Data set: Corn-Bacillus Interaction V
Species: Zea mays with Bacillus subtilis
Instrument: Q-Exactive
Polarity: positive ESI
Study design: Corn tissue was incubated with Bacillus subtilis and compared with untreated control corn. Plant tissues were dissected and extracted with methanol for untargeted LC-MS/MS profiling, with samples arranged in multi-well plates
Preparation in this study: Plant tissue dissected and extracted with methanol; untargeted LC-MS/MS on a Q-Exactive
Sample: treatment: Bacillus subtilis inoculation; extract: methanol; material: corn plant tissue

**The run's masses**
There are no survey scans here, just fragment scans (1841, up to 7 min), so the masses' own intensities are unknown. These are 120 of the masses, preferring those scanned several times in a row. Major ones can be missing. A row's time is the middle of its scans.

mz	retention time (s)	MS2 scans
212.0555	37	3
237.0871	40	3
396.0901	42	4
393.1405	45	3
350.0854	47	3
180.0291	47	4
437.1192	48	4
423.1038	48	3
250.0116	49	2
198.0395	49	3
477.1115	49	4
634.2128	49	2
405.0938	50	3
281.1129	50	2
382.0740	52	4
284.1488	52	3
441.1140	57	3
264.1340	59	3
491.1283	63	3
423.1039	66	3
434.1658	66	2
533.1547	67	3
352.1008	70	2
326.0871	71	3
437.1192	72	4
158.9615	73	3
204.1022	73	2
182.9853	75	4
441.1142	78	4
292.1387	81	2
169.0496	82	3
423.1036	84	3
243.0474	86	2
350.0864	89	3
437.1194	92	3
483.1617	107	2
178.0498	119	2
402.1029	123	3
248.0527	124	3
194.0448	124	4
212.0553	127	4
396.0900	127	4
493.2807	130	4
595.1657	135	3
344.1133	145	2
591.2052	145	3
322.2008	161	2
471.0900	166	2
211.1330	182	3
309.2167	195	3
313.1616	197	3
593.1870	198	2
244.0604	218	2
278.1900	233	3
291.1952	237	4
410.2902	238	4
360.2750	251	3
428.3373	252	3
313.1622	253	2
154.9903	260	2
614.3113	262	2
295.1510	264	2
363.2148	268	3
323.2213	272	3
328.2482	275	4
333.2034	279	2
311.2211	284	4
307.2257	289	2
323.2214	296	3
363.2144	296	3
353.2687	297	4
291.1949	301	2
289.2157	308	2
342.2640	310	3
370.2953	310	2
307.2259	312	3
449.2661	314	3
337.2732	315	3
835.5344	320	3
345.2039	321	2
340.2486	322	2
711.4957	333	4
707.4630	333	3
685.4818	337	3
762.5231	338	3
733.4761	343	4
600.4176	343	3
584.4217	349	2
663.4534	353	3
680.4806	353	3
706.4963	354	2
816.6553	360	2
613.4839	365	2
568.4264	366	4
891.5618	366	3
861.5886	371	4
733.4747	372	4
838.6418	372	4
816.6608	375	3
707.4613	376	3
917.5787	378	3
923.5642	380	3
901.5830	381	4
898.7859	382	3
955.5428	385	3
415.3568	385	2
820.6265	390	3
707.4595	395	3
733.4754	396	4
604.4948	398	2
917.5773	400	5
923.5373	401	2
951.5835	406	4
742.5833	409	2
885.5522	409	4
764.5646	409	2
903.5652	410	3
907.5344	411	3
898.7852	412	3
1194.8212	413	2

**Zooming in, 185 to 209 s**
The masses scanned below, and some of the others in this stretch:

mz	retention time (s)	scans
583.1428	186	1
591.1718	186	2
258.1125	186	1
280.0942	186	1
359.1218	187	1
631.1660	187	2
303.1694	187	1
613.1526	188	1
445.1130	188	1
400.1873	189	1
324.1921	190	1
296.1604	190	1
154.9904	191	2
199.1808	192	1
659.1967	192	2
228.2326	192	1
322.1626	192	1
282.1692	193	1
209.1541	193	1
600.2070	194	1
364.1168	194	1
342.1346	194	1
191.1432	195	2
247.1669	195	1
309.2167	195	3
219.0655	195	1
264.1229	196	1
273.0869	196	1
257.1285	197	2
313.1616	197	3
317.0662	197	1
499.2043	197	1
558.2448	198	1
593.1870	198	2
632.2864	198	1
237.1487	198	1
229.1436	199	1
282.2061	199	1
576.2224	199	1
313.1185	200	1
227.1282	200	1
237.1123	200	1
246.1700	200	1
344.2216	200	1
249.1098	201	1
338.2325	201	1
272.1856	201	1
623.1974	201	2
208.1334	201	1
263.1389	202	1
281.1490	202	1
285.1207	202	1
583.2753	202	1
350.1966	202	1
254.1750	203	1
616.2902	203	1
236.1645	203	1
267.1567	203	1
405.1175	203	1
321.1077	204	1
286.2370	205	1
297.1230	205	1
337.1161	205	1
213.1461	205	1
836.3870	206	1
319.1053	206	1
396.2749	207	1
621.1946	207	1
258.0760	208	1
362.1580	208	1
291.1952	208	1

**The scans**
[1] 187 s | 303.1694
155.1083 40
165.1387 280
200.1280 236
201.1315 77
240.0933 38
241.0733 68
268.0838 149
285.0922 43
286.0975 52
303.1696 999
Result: Ion formula probably C17H23N2O3+. A better scan would help confirm this.

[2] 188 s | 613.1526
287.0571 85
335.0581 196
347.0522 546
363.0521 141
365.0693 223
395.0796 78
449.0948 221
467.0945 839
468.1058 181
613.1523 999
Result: Likely formula C28H30O14 ([M+Na]+, ion C28H30NaO14+). (p = 0.97). Class: Flavonoids.
Annotated peaks:
  613.1523 C28H30NaO14+ (precursor)
  468.1058 C24H20O10+•
  467.0945 C22H20NaO10+
  395.0796 C12H20NaO13+
  365.0693 C11H18NaO12+
  363.0521 C11H16NaO12+
  347.0522 C18H12NaO6+
  335.0581 C10H16NaO11+

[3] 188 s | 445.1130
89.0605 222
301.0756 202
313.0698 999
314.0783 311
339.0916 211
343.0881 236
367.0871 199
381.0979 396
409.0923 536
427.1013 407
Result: Composition C22H21O10+; not identified further. This ion alone may not settle the call. (p = 0.95).
Annotated peaks:
  427.1013 C22H19O9+
  409.0923 C22H17O8+
  381.0979 C21H17O7+
  314.0783 C17H14O6+•
  313.0698 C17H13O6+
  89.0605 C4H9O2+

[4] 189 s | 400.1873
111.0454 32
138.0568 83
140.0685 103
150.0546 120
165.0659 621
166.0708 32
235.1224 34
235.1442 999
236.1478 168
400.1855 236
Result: Likely formula C21H25N3O5 ([M+H]+, ion C21H26N3O5+). (p = 0.79).
Annotated peaks:
  400.1855 C21H26N3O5+ (precursor)
  235.1442 C13H19N2O2+
  165.0659 C8H9N2O2+
  150.0546 C8H8NO2+

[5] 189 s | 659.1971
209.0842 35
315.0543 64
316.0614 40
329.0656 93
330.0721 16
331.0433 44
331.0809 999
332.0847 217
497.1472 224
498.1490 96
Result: Ion formula probably C32H35O15+. This ion alone may not settle the call. (p = 0.54).
Annotated peaks:
  331.0809 C17H15O7+
  331.0433 C16H11O8+
  329.0656 C17H13O7+
  315.0543 C9H15O12+

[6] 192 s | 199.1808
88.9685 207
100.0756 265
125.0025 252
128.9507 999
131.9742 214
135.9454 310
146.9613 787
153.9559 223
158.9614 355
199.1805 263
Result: Ion formula probably C11H23N2O+. The call may need more than this one scan. Some main peaks are unassigned, so the spectrum may be mixed.

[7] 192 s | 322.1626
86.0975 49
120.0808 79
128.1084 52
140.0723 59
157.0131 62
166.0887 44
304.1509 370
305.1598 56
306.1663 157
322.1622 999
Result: Ion formula probably C15H25NNaO5+. (p = 0.58).
Annotated peaks:
  322.1622 C15H25NNaO5+ (precursor)
  305.1598 C15H24NNaO4+•
  304.1509 C15H23NNaO4+
  157.0131 C6H5O5+
  120.0808 C8H10N+

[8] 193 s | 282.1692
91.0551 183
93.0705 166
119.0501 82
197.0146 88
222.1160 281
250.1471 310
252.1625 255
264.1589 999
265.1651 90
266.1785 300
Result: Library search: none. No confident formula. Losses from the precursor: H2O to 264.1589. By mass alone: 93.0705 C7H9+.

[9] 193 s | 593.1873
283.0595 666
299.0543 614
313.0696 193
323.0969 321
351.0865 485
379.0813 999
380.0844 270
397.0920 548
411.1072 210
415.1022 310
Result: Likely formula C28H32O14 ([M+H]+, ion C28H33O14+). (p = 0.99).
Annotated peaks:
  415.1022 C21H19O9+
  411.1072 C22H19O8+
  397.0920 C21H17O8+
  351.0865 C20H15O6+
  323.0969 C12H19O10+
  313.0696 C17H13O6+
  299.0543 C16H11O6+
  283.0595 C16H11O5+

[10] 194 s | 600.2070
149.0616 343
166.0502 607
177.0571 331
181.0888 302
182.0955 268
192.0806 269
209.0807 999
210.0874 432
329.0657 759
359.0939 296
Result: Composition C30H34NO12+; not identified further. A better scan would help confirm this. (p = 0.90).
Annotated peaks:
  329.0657 C17H13O7+
  209.0807 C11H13O4+
  192.0806 C14H10N+
  182.0955 C13H12N+
  181.0888 C13H11N+•
  177.0571 C13H7N+•
  166.0502 C8H8NO3+

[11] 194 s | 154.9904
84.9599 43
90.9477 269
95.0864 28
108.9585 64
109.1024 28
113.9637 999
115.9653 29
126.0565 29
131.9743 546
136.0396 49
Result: Reads as inorganic or metal-containing ion. (p = 0.80)

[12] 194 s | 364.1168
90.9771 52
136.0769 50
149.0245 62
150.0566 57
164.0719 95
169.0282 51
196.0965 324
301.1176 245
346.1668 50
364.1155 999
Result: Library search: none. No confident formula.

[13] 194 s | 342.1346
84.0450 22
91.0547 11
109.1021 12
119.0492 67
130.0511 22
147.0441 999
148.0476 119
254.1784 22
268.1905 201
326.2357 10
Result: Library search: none. Ranked ion formulas (unconfirmed): C17H22ClN3NaO+ 0.16.

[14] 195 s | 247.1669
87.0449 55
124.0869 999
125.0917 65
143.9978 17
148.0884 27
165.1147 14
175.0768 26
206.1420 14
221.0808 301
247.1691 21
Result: Ion formula probably C12H19N6+. A better scan would help confirm this. (p = 0.75).
Annotated peaks:
  247.1691 C12H19N6+ (precursor)
  124.0869 C6H10N3+

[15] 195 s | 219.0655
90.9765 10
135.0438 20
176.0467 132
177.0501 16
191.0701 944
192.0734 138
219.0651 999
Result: Likely formula C12H10O4 ([M+H]+, ion C12H11O4+). (p = 0.97).
Annotated peaks:
  219.0651 C12H11O4+ (precursor)
  191.0701 C11H11O3+
  176.0467 C10H8O3+•
Chance of each structure for C12H10O4 [M+H]+:
  9% 4-hydroxy-7-methoxy-3-methylnaphthalene-1,2-dione, COc1ccc2c(c1)C(=O)C(=O)C(C)=C2O
  5% 5-hydroxy-2-methoxy-7-methylnaphthalene-1,4-dione, COC1=CC(=O)c2c(O)cc(C)cc2C1=O
  4% 8-Hydroxy-2-methoxy-6-methyl-1,4-naphthoquinone, COC1=CC(=O)c2cc(C)cc(O)c2C1=O
  82% other

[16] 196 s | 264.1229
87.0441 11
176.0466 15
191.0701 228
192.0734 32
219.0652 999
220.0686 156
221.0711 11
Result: Composition C14H18NO4+; not identified further. (p = 0.99).
Annotated peaks:
  219.0652 C12H11O4+
  191.0701 C11H11O3+

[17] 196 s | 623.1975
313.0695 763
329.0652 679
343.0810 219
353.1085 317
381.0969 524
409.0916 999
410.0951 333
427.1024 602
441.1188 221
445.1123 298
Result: Likely formula C29H34O15 ([M+H]+, ion C29H35O15+). (p = 0.92).
Annotated peaks:
  445.1123 C22H21O10+
  441.1188 C23H21O9+
  427.1024 C22H19O9+
  381.0969 C21H17O7+
  353.1085 C13H21O11+
  343.0810 C18H15O7+
  329.0652 C17H13O7+
  313.0695 C17H13O6+

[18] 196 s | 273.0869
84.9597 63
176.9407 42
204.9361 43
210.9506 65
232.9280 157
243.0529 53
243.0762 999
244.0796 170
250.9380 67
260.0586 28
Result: Ion formula probably C14H13N2O4+. (p = 0.61).
Annotated peaks:
  243.0762 C13H11N2O3+

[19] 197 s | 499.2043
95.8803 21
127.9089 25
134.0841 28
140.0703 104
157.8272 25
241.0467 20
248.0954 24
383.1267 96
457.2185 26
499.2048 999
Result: Ion formula probably C20H35O14+. A better scan would help confirm this.

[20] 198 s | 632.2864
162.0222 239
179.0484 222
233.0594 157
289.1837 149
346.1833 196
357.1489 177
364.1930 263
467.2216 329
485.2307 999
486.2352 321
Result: Likely formula C28H45N3O11S ([M+H]+, ion C28H46N3O11S+). A better scan would help confirm this. (p = 0.78).
Annotated peaks:
  485.2307 C23H37N2O7S+
  364.1930 C20H30NO3S+
  289.1837 C15H29O3S+
  162.0222 C5H8NO3S+

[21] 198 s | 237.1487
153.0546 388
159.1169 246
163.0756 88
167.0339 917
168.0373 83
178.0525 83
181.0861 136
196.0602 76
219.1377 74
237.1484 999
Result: Likely formula C14H20O3 ([M+H]+, ion C14H21O3+).

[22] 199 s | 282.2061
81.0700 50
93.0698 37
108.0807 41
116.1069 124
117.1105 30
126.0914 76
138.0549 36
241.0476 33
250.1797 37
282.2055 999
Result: Ion formula probably C16H28NO3+. (p = 0.63).
Annotated peaks:
  282.2055 C16H28NO3+ (precursor)
  250.1797 C15H24NO2+
  138.0549 C7H8NO2+
  126.0914 C7H12NO+
  116.1069 C6H14NO+
  108.0807 C7H10N+
  93.0698 C7H9+
  81.0700 C6H9+

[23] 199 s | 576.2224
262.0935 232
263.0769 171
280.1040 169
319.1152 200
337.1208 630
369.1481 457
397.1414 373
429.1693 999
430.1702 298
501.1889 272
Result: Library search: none. No confident formula. Losses from the precursor: C2H5NO2 to 501.1889.

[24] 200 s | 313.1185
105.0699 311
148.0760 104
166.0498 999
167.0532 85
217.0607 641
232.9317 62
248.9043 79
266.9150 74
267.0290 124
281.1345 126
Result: Likely formula C17H16N2O4 ([M+H]+, ion C17H17N2O4+). (p = 0.88).
Annotated peaks:
  217.0607 C11H9N2O3+
  166.0498 C8H8NO3+
  148.0760 C9H10NO+
  105.0699 C8H9+
Chance of each structure for C17H16N2O4 [M+H]+:
  8% COc1ccc2c(c1)oc(=O)n2C(=O)NCCc1ccccc1 (in silico)
  6% COc1ccc2oc(=O)n(C(=O)NCCc3ccccc3)c2c1 (in silico)
  86% other

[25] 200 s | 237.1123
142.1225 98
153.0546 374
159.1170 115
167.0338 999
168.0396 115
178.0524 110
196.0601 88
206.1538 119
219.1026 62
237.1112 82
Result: Ion formula probably C13H17O4+. (p = 0.63).
Annotated peaks:
  237.1112 C13H17O4+ (precursor)
  219.1026 C13H15O3+
  167.0338 C8H7O4+
  159.1170 C12H15+
  153.0546 C8H9O3+

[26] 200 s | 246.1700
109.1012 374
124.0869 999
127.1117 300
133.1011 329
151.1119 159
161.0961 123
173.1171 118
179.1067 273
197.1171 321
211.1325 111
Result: Likely formula C12H20O4 ([M+NH4]+, ion C12H24NO4+). (p = 0.94).
Annotated peaks:
  211.1325 C12H19O3+
  197.1171 C11H17O3+
  179.1067 C11H15O2+
  173.1171 C9H17O3+
  161.0961 C11H13O+
  151.1119 C10H15O+
  133.1011 C10H13+
  127.1117 C8H15O+
  109.1012 C8H13+

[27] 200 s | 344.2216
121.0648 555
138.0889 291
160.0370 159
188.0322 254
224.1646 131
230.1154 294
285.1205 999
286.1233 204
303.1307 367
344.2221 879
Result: Ion formula probably C21H30NO3+. A better scan would help confirm this. Some main peaks are unassigned, so the spectrum may be mixed.

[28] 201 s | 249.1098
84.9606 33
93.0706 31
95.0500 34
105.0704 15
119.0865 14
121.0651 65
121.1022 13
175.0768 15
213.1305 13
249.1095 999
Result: Ion formula probably C12H18NaO4+. (p = 0.67).
Annotated peaks:
  249.1095 C12H18NaO4+ (precursor)
  121.0651 C8H9O+
  119.0865 C9H11+
  105.0704 C8H9+
  95.0500 C6H7O+
  93.0706 C7H9+
Chance of each structure for C12H18O4 [M+Na]+:
  38% 2-[2-(2-phenoxyethoxy)ethoxy]ethanol, OCCOCCOCCOc1ccccc1
  62% other

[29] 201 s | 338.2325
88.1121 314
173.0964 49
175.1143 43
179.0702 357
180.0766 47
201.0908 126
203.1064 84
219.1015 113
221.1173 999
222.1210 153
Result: Ion formula probably C19H32NO4+. (p = 0.75).
Annotated peaks:
  221.1173 C13H17O3+
  179.0702 C10H11O3+
  173.0964 C12H13O+
  88.1121 C5H14N+

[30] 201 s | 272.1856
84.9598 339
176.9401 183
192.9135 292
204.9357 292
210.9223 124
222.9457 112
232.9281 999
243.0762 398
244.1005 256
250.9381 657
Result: Ion formula probably C14H26NO4+. Some main peaks are unassigned, so the spectrum may be mixed.

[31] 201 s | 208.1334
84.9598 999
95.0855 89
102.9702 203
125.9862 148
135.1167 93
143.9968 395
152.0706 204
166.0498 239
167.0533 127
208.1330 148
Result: Ion formula probably C12H18NO2+. The call may need more than this one scan. Some main peaks are unassigned, so the spectrum may be mixed.

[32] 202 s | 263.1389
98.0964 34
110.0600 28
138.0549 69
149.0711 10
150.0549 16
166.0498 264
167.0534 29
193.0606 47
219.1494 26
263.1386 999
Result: Likely formula C14H18N2O3 ([M+H]+, ion C14H19N2O3+). (p = 0.90). Class: Benzodiazepines.
Annotated peaks:
  263.1386 C14H19N2O3+ (precursor)
  219.1494 C13H19N2O+
  193.0606 C9H9N2O3+
  166.0498 C8H8NO3+
  150.0549 C8H8NO2+
  138.0549 C7H8NO2+
  110.0600 C6H8NO+
  98.0964 C6H12N+

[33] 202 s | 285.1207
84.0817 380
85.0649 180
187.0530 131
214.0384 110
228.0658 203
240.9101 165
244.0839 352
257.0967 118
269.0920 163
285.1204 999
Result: Appears at about the same time as scan 32, and the two masses fit one molecule, C14H18N2O3, as [M+H]+ there and [M+Na]+ here. Without that clue: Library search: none. No confident formula. By mass alone: 85.0649 C5H9O+.

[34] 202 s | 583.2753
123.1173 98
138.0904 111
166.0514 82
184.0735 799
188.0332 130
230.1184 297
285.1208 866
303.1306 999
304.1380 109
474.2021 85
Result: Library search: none. No confident formula. By mass alone: 123.1173 C9H15+.

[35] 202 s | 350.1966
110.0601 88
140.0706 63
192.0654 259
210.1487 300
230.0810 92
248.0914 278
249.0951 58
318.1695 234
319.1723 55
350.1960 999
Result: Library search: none. Ranked ion formulas (unconfirmed): C19H28NO5+ 0.46. Losses from the precursor: CH4O to 318.1695. By mass alone: 140.0706 C7H10NO2+, 110.0601 C6H8NO+.

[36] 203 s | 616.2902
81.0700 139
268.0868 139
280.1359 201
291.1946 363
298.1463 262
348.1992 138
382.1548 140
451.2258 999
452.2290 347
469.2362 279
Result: Ion formula probably C28H46N3O10S+. This ion alone may not settle the call. (p = 0.67).
Annotated peaks:
  469.2362 C23H37N2O6S+
  451.2258 C23H35N2O5S+
  382.1548 C15H28NO8S+
  348.1992 C20H30NO2S+
  298.1463 C15H24NO3S+
  291.1946 C18H27O3+
  280.1359 C15H22NO2S+
  268.0868 C18H10N3+
  81.0700 C6H9+

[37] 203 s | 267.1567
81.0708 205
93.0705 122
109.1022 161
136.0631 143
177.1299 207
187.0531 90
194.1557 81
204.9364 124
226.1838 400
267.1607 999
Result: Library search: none. No confident formula.

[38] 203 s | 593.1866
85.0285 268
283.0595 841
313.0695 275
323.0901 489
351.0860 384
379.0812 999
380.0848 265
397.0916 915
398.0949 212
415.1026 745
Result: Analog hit: isovitexin 2''-O-rhamnoside | CC1OC(OC2C(c3c(O)cc4oc(-c5ccc(O)cc5)cc(=O)c4c3O)OC(CO)C(O)C2O)C(O)C(O)C1O | [M+H]+ | delta +14.0157 | +CH2. Likely C28H32O14, observed as [M+H]+. The link is tentative.
Annotated peaks:
  415.1026 C21H19O9+
  397.0916 C21H17O8+
  351.0860 C20H15O6+
  323.0901 C19H15O5+
  313.0695 C17H13O6+
  283.0595 C16H11O5+
  85.0285 C4H5O2+

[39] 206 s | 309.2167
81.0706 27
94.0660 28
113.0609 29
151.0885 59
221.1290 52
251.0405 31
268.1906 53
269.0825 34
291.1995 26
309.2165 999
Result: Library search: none. No confident formula. By mass alone: 81.0706 C6H9+.

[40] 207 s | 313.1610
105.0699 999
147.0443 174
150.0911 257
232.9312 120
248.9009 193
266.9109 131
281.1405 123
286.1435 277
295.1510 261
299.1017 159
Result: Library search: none. Ranked ion formulas (unconfirmed): C11H25N2O8+ 0.46. Losses from the precursor: H2O to 295.1510. By mass alone: 105.0699 C8H9+.

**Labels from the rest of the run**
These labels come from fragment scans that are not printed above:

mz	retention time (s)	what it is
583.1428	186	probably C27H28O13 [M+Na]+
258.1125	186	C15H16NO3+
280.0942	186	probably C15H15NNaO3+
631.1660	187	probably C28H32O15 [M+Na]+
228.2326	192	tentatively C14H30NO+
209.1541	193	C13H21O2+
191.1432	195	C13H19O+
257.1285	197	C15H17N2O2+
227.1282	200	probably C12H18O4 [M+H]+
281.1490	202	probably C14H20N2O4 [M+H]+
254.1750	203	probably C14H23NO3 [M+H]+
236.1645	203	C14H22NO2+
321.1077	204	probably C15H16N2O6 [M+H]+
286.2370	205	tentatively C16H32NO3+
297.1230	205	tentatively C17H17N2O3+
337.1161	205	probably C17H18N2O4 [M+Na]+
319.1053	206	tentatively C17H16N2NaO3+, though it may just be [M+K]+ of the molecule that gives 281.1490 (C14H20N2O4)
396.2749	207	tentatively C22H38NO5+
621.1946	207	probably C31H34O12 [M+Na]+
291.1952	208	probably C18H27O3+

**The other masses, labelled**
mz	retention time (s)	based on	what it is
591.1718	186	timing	probably [M+H]+ of the molecule that gives 613.1526 (C28H30O14)
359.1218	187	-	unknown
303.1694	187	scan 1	tentatively C17H23N2O3+
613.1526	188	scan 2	probably C28H30O14 [M+Na]+
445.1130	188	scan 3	probably C22H21O10+
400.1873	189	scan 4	probably C21H25N3O5 [M+H]+
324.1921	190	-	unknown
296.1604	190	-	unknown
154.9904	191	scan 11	probably an inorganic or metal-containing ion
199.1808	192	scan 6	tentatively C11H23N2O+ (the spectrum may be mixed)
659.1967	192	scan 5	tentatively C32H35O15+
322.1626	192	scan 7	tentatively C15H25NNaO5+
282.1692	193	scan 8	unknown
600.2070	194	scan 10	probably C30H34NO12+
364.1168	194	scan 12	unknown
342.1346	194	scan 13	unknown
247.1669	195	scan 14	tentatively C12H19N6+
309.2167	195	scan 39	unknown
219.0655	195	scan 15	probably C12H10O4 [M+H]+
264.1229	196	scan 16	C14H18NO4+
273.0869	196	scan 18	tentatively C14H13N2O4+
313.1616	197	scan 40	unknown
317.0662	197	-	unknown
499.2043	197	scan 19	tentatively C20H35O14+
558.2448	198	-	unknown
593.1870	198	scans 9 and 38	probably C28H32O14 [M+H]+
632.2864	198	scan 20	probably C28H45N3O11S [M+H]+
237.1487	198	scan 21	probably C14H20O3 [M+H]+
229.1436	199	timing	probably [M+H]+ of the molecule that gives 246.1700 (C12H20O4)
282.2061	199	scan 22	tentatively C16H28NO3+
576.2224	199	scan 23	unknown
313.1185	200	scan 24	probably C17H16N2O4 [M+H]+
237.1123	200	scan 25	tentatively C13H17O4+
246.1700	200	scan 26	probably C12H20O4 [M+NH4]+
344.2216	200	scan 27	tentatively C21H30NO3+ (the spectrum may be mixed)
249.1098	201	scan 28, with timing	probably [M+Na]+ of the molecule that gives 227.1282 (C12H18O4)
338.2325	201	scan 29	tentatively C19H32NO4+
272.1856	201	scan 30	tentatively C14H26NO4+ (the spectrum may be mixed)
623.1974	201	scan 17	probably C29H34O15 [M+H]+
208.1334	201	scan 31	tentatively C12H18NO2+ (the spectrum may be mixed)
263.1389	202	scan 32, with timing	probably [M+H-H2O]+ of the molecule that gives 281.1490 (C14H20N2O4)
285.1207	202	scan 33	unknown
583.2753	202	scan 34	unknown
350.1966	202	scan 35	unknown
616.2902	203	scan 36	tentatively C28H46N3O10S+
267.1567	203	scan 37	unknown
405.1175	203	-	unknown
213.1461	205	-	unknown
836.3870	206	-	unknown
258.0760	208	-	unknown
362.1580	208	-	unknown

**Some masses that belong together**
- At 188 s, 2 masses probably come from one molecule, C28H30O14: 613.1526 [M+Na]+ and 591.1718 [M+H]+.
- At 200 s, 2 masses probably come from one molecule, C12H18O4: 227.1282 [M+H]+ and 249.1098 [M+Na]+.
- At 200 s, 2 masses probably come from one molecule, C12H20O4: 246.1700 [M+NH4]+ and 229.1436 [M+H]+.
- At 202 s, 2 masses probably come from one molecule, C14H20N2O4: 281.1490 [M+H]+ and 263.1389 [M+H-H2O]+.